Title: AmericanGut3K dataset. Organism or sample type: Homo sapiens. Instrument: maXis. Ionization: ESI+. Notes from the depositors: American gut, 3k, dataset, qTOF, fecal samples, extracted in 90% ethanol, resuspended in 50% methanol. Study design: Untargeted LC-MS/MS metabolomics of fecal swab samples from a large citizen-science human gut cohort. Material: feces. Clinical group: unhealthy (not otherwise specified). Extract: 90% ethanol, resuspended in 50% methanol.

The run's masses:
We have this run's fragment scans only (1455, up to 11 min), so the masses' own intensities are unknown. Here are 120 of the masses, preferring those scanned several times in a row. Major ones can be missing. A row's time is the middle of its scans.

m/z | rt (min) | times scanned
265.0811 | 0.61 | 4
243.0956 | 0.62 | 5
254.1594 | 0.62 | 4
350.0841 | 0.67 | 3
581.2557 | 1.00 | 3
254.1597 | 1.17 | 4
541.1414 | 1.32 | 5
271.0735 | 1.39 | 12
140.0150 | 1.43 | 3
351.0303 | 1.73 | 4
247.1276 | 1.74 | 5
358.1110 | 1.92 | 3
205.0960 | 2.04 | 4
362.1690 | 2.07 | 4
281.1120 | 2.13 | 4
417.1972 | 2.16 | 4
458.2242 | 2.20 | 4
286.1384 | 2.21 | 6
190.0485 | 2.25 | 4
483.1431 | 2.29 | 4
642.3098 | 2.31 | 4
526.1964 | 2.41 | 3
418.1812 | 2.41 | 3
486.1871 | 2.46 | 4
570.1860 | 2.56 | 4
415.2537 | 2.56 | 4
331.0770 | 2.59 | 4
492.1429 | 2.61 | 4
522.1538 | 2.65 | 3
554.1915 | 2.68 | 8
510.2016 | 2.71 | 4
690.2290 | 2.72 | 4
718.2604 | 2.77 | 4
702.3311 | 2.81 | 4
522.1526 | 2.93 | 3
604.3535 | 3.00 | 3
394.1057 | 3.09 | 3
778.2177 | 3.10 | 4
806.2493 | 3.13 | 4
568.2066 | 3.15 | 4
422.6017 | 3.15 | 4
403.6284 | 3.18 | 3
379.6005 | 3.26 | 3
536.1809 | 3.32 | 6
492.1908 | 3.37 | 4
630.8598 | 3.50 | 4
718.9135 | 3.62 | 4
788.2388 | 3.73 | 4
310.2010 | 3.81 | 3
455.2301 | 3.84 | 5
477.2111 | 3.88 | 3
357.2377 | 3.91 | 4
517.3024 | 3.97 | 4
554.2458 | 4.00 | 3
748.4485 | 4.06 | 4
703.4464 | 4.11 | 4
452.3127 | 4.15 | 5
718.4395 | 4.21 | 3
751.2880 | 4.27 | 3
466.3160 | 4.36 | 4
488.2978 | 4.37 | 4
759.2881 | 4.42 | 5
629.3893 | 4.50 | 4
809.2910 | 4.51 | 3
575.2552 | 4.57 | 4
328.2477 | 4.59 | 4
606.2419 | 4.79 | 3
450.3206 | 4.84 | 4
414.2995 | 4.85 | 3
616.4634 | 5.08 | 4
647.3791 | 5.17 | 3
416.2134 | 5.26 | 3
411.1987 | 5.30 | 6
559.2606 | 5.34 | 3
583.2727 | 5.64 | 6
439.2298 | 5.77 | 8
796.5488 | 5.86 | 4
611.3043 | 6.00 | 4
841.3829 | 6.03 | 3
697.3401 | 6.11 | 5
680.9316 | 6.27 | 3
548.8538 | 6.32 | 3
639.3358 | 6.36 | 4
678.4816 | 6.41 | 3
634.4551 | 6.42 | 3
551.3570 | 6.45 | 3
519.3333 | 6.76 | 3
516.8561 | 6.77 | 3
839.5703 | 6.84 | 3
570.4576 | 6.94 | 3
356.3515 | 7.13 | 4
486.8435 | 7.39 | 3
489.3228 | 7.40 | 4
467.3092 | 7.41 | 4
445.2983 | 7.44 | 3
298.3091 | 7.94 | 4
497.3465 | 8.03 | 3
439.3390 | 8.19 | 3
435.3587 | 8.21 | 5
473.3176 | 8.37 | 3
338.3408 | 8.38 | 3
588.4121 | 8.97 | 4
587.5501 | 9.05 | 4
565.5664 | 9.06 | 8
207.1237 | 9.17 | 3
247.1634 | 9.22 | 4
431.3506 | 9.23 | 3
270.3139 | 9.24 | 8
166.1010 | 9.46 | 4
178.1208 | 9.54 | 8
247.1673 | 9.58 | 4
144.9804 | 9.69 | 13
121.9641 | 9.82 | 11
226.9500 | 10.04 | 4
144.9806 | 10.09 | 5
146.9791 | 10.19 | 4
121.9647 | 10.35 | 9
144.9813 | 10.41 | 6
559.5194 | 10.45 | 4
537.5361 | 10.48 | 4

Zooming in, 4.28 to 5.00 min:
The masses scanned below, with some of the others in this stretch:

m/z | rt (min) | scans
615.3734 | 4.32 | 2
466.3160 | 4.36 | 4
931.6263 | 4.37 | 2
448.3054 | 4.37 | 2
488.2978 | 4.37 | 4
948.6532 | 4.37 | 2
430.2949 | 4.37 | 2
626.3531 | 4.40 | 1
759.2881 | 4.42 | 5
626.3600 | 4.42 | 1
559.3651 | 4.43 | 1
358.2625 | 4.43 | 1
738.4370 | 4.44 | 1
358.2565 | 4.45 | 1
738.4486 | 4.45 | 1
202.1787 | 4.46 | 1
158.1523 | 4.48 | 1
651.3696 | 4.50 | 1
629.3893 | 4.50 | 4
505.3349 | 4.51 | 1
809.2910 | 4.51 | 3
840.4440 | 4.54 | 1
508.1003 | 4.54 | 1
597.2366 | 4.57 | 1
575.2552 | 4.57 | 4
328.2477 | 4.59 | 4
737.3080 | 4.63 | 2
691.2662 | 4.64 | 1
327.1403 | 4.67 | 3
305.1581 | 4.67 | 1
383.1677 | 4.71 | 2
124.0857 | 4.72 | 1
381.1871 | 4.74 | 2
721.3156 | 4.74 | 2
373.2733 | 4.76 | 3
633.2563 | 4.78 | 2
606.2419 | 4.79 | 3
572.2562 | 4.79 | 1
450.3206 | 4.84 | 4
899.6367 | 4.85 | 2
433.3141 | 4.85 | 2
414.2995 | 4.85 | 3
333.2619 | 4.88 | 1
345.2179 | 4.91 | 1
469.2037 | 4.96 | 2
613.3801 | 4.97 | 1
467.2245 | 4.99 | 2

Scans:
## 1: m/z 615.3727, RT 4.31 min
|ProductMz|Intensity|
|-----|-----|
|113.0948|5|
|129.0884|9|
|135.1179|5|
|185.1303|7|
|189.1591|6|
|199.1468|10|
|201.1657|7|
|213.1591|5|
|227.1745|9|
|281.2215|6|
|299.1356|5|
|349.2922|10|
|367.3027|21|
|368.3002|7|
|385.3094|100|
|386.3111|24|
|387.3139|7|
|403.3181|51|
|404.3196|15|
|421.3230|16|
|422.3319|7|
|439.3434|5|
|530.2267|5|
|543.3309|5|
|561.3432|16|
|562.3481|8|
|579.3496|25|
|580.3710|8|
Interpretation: Tentative composition C32H55O11+. This scan alone may not settle the call.
Peak assignments:
579.3496: C32H51O9+ (2 H2O lost)
561.3432: C32H49O8+ (3 H2O lost)
543.3309: C32H47O7+
439.3434: C26H47O5+
403.3181: C26H43O3+
385.3094: C26H41O2+
349.2922: C19H41O5+
199.1468: C15H19+
113.0948: C7H13O+

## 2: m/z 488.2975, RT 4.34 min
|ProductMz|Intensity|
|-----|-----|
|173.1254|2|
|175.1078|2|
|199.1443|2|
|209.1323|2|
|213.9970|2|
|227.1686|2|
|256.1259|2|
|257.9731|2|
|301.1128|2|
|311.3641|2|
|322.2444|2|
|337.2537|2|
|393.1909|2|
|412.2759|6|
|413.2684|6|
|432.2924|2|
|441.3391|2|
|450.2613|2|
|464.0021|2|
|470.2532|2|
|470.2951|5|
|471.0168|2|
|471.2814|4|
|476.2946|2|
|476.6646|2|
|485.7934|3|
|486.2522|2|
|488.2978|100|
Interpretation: Tentative composition C26H43NNaO6+.

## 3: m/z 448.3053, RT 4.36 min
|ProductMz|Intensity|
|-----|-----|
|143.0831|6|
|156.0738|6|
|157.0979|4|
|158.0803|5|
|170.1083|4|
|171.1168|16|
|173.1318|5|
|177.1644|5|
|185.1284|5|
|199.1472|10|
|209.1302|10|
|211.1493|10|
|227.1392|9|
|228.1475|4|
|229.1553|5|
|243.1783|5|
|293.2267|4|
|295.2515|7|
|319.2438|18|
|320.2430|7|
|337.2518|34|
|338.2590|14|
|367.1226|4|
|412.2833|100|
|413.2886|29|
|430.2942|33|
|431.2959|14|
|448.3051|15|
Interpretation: [M+H-H2O]+ of C26H43NO6; best candidate, uncertain: glycocholic acid, CC(CCC(=O)NCC(=O)O)C1CCC2C3C(O)CC4CC(O)CCC4(C)C3CC(O)C12C. Likely class: Steroids and steroid derivatives.
Ranked candidates:
glycocholic acid, CC(CCC(=O)NCC(=O)O)C1CCC2C3C(O)CC4CC(O)CCC4(C)C3CC(O)C12C as [M+H-H2O]+: 0.61
7-oxo-glycolithocholate, CC(CCC(=O)NCC(=O)O)C1CCC2C3C(=O)CC4CC(O)CCC4(C)C3CCC12C as [M+H]+: 0.07
none of these: 0.32
Peak assignments:
448.3051: C26H42NO5+ (precursor)
430.2942: C26H40NO4+ (H2O lost)
412.2833: C26H38NO3+ (2 H2O lost)
338.2590: C24H34O+•
337.2518: C24H33O+
320.2430: C16H34NO5+
199.1472: C15H19+
177.1644: C13H21+
173.1318: C13H17+
171.1168: C13H15+
158.0803: C7H12NO3+

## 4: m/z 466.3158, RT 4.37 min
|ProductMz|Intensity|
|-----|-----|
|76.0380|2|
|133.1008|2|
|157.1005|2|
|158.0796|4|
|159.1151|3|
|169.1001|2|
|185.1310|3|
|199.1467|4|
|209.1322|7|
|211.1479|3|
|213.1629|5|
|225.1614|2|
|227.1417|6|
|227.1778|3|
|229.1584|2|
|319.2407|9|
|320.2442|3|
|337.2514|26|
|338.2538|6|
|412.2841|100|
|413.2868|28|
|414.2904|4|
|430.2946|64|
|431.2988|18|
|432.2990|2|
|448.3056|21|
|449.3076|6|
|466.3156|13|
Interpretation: Appears at about the same time as scan 3, and together they fit one molecule, C26H43NO6, as [M+H-H2O]+ there and [M+H]+ here. Level 2: glycocholic acid | C26H43NO6 | [M+H]+ | CC(CCC(=O)NCC(=O)O)C1CCC2C3C(O)CC4CC(O)CCC4(C)C3CC(O)C12C Isomers are not excluded.
Peak assignments:
466.3156: C26H44NO6+ (precursor)
448.3056: C26H42NO5+ (H2O lost)
430.2946: C26H40NO4+ (2 H2O lost)
412.2841: C26H38NO3+ (3 H2O lost)
337.2514: C24H33O+
319.2407: C24H31+
229.1584: C16H21O+
227.1778: C17H23+
227.1417: C16H19O+
213.1629: C16H21+
211.1479: C16H19+
209.1322: C16H17+
199.1467: C15H19+
185.1310: C14H17+
169.1001: C13H13+
157.1005: C12H13+

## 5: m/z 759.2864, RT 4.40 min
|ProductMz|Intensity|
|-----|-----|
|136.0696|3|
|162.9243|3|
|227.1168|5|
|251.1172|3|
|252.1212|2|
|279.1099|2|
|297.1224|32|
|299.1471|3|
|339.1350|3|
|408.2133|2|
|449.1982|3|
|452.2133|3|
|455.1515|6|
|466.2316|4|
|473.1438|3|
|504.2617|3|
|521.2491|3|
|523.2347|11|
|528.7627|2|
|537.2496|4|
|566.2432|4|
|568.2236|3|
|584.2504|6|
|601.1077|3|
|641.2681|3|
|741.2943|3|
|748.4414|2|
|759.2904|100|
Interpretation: Tentative composition C39H43N4O12+. This scan alone may not settle the call.
Peak assignments:
759.2904: C39H43N4O12+ (precursor)
601.1077: C30H21N2O12+
568.2236: C36H30N3O4+
566.2432: C37H32N3O3+
504.2617: C33H34N3O2+
466.2316: C26H32N3O5+
408.2133: C20H30N3O6+
297.1224: C17H17N2O3+
251.1172: C16H15N2O+
227.1168: C14H15N2O+

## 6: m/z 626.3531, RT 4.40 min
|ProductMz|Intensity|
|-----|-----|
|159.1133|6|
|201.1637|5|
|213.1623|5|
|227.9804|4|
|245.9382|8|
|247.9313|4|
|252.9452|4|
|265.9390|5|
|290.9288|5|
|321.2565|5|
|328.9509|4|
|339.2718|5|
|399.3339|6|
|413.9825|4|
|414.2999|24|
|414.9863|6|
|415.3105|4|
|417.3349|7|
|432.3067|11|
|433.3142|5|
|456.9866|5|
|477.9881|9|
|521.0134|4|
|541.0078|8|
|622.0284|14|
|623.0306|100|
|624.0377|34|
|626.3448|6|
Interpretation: Ion C32H52NO11+, likely [M+H]+ of C32H51NO11; structure open. Some main peaks are unassigned, so the spectrum may be mixed.

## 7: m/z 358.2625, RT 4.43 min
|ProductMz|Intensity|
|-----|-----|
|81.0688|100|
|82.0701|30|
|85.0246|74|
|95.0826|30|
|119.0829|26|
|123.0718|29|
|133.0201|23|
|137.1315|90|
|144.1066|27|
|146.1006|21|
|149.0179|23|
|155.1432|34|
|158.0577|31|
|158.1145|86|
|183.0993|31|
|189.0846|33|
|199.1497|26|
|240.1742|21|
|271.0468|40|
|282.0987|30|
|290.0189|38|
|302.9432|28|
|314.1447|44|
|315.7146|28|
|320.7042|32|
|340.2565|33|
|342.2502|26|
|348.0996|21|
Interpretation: Low-mass fragments fit 155.1432 C10H19O+, 137.1315 C10H17+.

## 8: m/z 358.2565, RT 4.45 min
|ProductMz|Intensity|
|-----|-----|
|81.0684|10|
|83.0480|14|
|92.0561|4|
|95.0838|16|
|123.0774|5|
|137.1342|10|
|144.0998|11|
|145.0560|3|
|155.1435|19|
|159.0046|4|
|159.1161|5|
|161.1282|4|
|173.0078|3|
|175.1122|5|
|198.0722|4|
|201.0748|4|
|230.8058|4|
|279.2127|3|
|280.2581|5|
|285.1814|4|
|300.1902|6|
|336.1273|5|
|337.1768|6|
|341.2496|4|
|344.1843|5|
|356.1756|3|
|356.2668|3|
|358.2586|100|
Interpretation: Low-mass fragments fit 159.1161 C12H15+, 155.1435 C10H19O+.

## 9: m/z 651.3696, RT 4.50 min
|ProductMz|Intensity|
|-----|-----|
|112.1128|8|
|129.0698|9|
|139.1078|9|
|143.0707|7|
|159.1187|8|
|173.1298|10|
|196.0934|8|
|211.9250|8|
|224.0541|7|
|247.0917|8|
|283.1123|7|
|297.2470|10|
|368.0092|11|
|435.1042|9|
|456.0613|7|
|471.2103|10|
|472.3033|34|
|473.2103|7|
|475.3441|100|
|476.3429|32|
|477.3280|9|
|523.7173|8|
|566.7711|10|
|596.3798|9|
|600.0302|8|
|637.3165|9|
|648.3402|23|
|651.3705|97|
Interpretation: Tentative composition C33H56NaO11+. This scan alone may not settle the call.

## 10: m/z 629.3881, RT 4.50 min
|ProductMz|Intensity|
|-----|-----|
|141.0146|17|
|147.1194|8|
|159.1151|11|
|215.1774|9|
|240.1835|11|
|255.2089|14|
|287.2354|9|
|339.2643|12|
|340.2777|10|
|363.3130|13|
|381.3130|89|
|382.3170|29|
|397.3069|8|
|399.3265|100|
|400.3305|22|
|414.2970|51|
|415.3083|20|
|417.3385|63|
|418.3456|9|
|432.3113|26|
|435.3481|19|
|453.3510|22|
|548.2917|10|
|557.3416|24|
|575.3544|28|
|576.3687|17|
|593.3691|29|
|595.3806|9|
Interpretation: Ion C33H57O11+, likely [M+H]+ of C33H56O11; structure open.

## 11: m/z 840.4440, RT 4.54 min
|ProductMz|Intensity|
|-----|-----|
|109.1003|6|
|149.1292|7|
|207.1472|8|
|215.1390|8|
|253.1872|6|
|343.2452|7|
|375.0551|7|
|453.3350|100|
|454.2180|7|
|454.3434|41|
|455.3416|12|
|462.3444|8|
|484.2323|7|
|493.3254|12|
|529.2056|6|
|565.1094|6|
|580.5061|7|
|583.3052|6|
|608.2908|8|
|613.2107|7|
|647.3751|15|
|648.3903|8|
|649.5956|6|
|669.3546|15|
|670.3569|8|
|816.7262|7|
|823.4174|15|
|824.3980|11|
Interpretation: Losses from the precursor: NH3 to 823.4174. Low-mass fragments fit 109.1003 C8H13+.

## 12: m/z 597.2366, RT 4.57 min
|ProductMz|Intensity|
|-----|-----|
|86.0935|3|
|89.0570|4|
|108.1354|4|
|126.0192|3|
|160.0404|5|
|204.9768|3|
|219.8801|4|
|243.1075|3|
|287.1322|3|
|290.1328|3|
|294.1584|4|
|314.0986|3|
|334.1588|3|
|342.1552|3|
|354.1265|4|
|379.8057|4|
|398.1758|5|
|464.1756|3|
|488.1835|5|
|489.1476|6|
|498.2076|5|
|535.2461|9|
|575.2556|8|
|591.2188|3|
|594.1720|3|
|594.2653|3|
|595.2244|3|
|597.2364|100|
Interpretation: Ion formula C33H35FN2NaO6+; adduct and structure open. This ion alone may not settle the call.
Peak assignments:
597.2364: C33H35FN2NaO6+ (precursor)
498.2076: C31H29FNO4+ (C2H6NNaO2 lost)
160.0404: C6H7FNO3+

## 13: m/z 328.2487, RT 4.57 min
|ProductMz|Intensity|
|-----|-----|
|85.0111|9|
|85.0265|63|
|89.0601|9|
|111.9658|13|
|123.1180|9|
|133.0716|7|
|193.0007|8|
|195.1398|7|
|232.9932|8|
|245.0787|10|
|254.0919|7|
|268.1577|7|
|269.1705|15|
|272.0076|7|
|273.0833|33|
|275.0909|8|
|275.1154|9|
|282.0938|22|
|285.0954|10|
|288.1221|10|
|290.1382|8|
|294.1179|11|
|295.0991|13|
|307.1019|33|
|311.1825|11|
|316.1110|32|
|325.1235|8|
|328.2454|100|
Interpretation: Tentative composition C18H34NO4+. Some main peaks are unassigned, so the spectrum may be mixed.

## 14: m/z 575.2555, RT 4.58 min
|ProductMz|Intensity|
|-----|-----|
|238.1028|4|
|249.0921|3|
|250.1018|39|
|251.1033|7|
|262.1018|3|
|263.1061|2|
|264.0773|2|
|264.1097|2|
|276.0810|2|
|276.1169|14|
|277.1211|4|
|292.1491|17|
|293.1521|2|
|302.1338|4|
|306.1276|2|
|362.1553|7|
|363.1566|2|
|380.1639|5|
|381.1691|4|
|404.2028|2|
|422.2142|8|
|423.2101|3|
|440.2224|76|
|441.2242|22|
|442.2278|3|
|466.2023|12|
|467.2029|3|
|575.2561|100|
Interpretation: [M+H]+ of C33H35FN2O6. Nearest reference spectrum para-Hydroxyatorvastatin, CC(C)c1c(C(=O)Nc2ccc(O)cc2)c(-c2ccccc2)c(-c2ccc(F)cc2)n1CCC(O)CC(O)CC(=O)O; the fit is partial, so an isomer is as likely. Ambiguous: ortho-Hydroxyatorvastatin (CC(C)c1c(C(=O)Nc2ccccc2O)c(-c2ccccc2)c(-c2ccc(F)cc2)n1CCC(O)CC(O)CC(=O)O) fits too.
Peak assignments:
404.2028: C26H27FNO2+
292.1491: C20H19FN+
276.1169: C19H15FN+
250.1018: C17H13FN+

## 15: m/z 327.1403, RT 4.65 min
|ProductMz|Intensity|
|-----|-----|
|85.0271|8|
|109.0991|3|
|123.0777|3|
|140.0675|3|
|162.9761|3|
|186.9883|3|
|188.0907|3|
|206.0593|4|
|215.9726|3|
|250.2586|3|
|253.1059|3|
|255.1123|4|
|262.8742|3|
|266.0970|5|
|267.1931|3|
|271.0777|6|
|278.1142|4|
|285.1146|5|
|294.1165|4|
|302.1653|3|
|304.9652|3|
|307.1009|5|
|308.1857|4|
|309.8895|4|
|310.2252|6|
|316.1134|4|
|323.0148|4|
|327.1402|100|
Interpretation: Tentative composition C14H24NaO7+. This ion alone may not settle the call.

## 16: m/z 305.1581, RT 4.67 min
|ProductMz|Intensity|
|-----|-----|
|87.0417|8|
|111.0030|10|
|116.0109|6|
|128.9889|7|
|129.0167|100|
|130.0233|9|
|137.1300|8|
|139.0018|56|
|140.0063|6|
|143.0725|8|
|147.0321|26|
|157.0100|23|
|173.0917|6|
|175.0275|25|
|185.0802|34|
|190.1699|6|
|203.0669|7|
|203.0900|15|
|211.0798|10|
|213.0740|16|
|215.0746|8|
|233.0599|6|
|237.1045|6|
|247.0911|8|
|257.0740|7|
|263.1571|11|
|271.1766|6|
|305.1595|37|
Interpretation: Tentative composition C14H25O7+. This scan alone may not settle the call. Some main peaks are unassigned, so the spectrum may be mixed.

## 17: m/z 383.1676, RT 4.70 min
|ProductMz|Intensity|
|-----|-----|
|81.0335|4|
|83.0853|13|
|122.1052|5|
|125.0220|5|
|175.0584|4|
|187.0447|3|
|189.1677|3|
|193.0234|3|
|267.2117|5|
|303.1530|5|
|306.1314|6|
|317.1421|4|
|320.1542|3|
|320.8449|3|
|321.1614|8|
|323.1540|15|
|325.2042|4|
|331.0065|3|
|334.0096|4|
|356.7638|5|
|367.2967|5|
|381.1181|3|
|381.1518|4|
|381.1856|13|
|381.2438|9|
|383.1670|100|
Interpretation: Tentative composition C17H28NaO8+. This scan alone may not settle the call.

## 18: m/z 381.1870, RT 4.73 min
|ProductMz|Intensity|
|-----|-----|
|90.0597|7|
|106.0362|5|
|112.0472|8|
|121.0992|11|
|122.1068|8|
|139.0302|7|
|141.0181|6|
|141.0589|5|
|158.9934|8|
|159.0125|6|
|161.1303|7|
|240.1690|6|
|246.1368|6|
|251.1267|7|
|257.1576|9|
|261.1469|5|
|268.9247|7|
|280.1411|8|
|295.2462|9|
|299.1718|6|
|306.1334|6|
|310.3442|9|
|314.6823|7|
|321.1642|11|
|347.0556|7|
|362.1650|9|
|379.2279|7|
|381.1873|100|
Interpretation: Tentative composition C18H30NaO7+. This scan alone may not settle the call.

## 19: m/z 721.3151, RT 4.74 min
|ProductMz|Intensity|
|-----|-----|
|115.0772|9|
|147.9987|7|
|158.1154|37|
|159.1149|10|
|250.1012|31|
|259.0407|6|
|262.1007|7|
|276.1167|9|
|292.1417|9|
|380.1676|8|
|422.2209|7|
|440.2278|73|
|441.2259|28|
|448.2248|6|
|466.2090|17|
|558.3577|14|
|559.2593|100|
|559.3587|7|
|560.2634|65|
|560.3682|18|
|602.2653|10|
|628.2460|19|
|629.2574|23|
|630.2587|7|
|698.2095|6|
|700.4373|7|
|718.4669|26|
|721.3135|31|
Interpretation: Losses from the precursor: C6H10O5 to 559.2593.

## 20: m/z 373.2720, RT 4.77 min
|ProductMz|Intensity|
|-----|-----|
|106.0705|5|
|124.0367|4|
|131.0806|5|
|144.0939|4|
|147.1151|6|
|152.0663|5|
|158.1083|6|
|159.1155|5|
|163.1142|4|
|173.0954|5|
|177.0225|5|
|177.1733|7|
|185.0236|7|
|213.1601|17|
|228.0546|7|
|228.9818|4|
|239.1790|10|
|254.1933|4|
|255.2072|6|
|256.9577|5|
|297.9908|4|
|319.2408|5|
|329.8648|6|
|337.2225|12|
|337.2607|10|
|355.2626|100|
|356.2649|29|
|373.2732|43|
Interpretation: Tentative composition C24H37O3+.
Peak assignments:
373.2732: C24H37O3+ (precursor)
355.2626: C24H35O2+ (H2O lost)
319.2408: C24H31+ (3 H2O lost)
239.1790: C18H23+
173.0954: C12H13O+
159.1155: C12H15+

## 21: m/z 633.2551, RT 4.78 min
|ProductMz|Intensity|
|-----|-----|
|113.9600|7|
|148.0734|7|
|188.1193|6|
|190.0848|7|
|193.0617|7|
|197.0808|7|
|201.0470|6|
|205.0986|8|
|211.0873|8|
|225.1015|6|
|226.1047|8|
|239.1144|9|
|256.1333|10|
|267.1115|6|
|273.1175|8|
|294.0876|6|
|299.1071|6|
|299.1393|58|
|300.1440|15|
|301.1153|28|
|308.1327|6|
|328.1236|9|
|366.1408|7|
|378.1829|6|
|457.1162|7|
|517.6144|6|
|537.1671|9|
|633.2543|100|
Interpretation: Tentative composition C33H37N4O9+. The call may need more than this one scan.
Peak assignments:
633.2543: C33H37N4O9+ (precursor)
537.1671: C31H25N2O7+
457.1162: C24H17N4O6+
366.1408: C17H22N2O7+•
308.1327: C12H22NO8+
299.1393: C17H19N2O3+
294.0876: C16H12N3O3+
267.1115: C16H15N2O2+
256.1333: C16H18NO2+
239.1144: C10H15N4O3+
225.1015: C14H13N2O+
211.0873: C13H11N2O+
188.1193: C13H16O+•

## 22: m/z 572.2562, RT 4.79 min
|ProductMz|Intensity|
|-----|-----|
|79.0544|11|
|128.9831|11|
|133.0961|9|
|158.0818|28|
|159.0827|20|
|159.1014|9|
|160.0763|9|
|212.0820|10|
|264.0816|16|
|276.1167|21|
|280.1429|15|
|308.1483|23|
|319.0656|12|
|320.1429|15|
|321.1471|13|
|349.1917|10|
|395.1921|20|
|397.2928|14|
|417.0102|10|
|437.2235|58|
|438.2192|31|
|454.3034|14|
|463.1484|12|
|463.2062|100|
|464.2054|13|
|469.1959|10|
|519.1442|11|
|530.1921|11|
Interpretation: Low-mass fragments fit 158.0818 C7H12NO3+, 133.0961 C5H13N2O2+, 79.0544 C6H7+.

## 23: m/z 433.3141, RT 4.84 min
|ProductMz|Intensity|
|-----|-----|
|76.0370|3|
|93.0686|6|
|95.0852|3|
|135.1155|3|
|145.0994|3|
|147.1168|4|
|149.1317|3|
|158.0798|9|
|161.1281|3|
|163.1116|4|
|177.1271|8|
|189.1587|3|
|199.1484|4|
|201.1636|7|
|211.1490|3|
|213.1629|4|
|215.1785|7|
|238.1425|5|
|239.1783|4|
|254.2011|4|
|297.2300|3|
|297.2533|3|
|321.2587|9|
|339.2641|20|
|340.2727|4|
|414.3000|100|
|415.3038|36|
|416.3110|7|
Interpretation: Ion formula C23H45O7+; adduct and structure open. Possibly formed in the source.

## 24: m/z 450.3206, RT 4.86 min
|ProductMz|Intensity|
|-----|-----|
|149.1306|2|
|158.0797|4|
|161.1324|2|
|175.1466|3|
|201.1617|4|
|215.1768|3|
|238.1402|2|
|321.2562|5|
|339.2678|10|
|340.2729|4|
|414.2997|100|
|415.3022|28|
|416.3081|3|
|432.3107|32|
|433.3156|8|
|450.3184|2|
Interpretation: Neutral formula C26H43NO5 ([M+H]+); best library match Glycoursodeoxycholic acid, SMILES CC(CCC(=O)NCC(=O)O)C1CCC2C3C(O)CC4CC(O)CCC4(C)C3CCC12C. The spectrum does not separate it from Glycohyodeoxycholic acid (CC(CCC(=O)NCC(=O)O)C1CCC2C3CC(O)C4CC(O)CCC4(C)C3CCC12C).
Peak assignments:
450.3184: C26H44NO5+ (precursor)
432.3107: C26H42NO4+ (H2O lost)
414.2997: C26H40NO3+ (2 H2O lost)
339.2678: C24H35O+
321.2562: C24H33+
175.1466: C13H19+
161.1324: C12H17+

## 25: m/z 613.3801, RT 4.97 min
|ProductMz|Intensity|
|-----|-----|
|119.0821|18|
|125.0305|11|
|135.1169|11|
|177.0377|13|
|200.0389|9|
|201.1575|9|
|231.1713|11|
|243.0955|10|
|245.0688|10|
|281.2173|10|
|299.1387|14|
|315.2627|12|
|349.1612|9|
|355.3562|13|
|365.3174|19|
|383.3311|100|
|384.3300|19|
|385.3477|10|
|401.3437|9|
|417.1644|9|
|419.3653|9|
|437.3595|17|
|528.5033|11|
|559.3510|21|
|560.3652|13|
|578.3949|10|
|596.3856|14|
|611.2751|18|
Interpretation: Low-mass fragments fit 135.1169 C10H15+.

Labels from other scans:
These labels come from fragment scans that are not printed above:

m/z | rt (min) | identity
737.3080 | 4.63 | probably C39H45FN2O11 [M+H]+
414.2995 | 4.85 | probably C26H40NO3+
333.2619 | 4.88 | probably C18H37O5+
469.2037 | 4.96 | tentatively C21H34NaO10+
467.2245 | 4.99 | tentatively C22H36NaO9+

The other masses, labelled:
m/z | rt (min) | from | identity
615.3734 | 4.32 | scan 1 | tentatively C32H55O11+
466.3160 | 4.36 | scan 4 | putatively glycocholic acid, C26H43NO6 [M+H]+
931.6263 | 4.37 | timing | probably [2M+H]+ of the molecule that gives 466.3160 (putatively glycocholic acid)
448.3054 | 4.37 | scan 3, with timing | probably [M+H-H2O]+ of the molecule that gives 466.3160 (putatively glycocholic acid)
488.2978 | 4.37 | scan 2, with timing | probably [M+Na]+ of the molecule that gives 466.3160 (putatively glycocholic acid)
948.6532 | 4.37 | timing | probably [2M+NH4]+ of the molecule that gives 466.3160 (putatively glycocholic acid)
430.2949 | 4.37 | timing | probably [M+H-2H2O]+ of the molecule that gives 466.3160 (putatively glycocholic acid)
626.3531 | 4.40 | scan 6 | probably C32H51NO11 [M+H]+ (the spectrum may be mixed)
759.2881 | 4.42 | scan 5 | tentatively C39H43N4O12+
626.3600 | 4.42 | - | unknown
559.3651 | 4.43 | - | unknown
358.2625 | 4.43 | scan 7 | unknown
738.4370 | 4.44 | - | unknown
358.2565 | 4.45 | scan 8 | unknown
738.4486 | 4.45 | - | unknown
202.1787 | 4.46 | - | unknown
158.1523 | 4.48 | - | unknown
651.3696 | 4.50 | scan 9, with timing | probably [M+Na]+ of the molecule that gives 629.3893 (C33H56O11)
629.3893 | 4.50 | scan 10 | probably C33H56O11 [M+H]+
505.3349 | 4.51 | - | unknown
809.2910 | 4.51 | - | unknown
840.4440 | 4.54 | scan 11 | unknown
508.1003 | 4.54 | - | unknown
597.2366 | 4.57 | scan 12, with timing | probably [M+Na]+ of the molecule that gives 575.2552 (tentatively para-Hydroxyatorvastatin or an isomer)
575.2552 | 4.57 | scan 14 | tentatively para-Hydroxyatorvastatin or an isomer, C33H35FN2O6 [M+H]+
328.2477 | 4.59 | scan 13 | tentatively C18H34NO4+ (the spectrum may be mixed)
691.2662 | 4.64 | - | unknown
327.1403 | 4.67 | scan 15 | tentatively C14H24NaO7+
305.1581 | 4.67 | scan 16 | tentatively C14H25O7+ (the spectrum may be mixed)
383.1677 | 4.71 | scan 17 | tentatively C17H28NaO8+
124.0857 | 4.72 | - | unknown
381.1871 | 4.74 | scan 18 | tentatively C18H30NaO7+
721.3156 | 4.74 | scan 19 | unknown
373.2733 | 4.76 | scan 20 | tentatively C24H37O3+
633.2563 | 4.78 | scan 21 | tentatively C33H37N4O9+
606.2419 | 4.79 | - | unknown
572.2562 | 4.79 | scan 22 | unknown
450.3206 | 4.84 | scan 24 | putatively Glycoursodeoxycholic acid or an isomer, C26H43NO5 [M+H]+
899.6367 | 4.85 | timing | probably [2M+H]+ of the molecule that gives 450.3206 (putatively Glycoursodeoxycholic acid or an isomer)
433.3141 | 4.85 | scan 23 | probably C23H45O7+
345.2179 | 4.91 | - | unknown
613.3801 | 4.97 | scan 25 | unknown

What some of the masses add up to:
- At 4.36 min, 6 masses probably come from one molecule, putatively glycocholic acid (C26H43NO6): 466.3160 [M+H]+, 488.2978 [M+Na]+, 448.3054 [M+H-H2O]+, 430.2949 [M+H-2H2O]+, 931.6263 [2M+H]+ and 948.6532 [2M+NH4]+.
- At 4.50 min, 2 masses probably come from one molecule, C33H56O11: 629.3893 [M+H]+ and 651.3696 [M+Na]+.
- At 4.57 min, 2 masses probably come from one molecule, tentatively para-Hydroxyatorvastatin or an isomer (C33H35FN2O6): 575.2552 [M+H]+ and 597.2366 [M+Na]+.
- At 4.84 min, 2 masses probably come from one molecule, putatively Glycoursodeoxycholic acid or an isomer (C26H43NO5): 450.3206 [M+H]+ and 899.6367 [2M+H]+.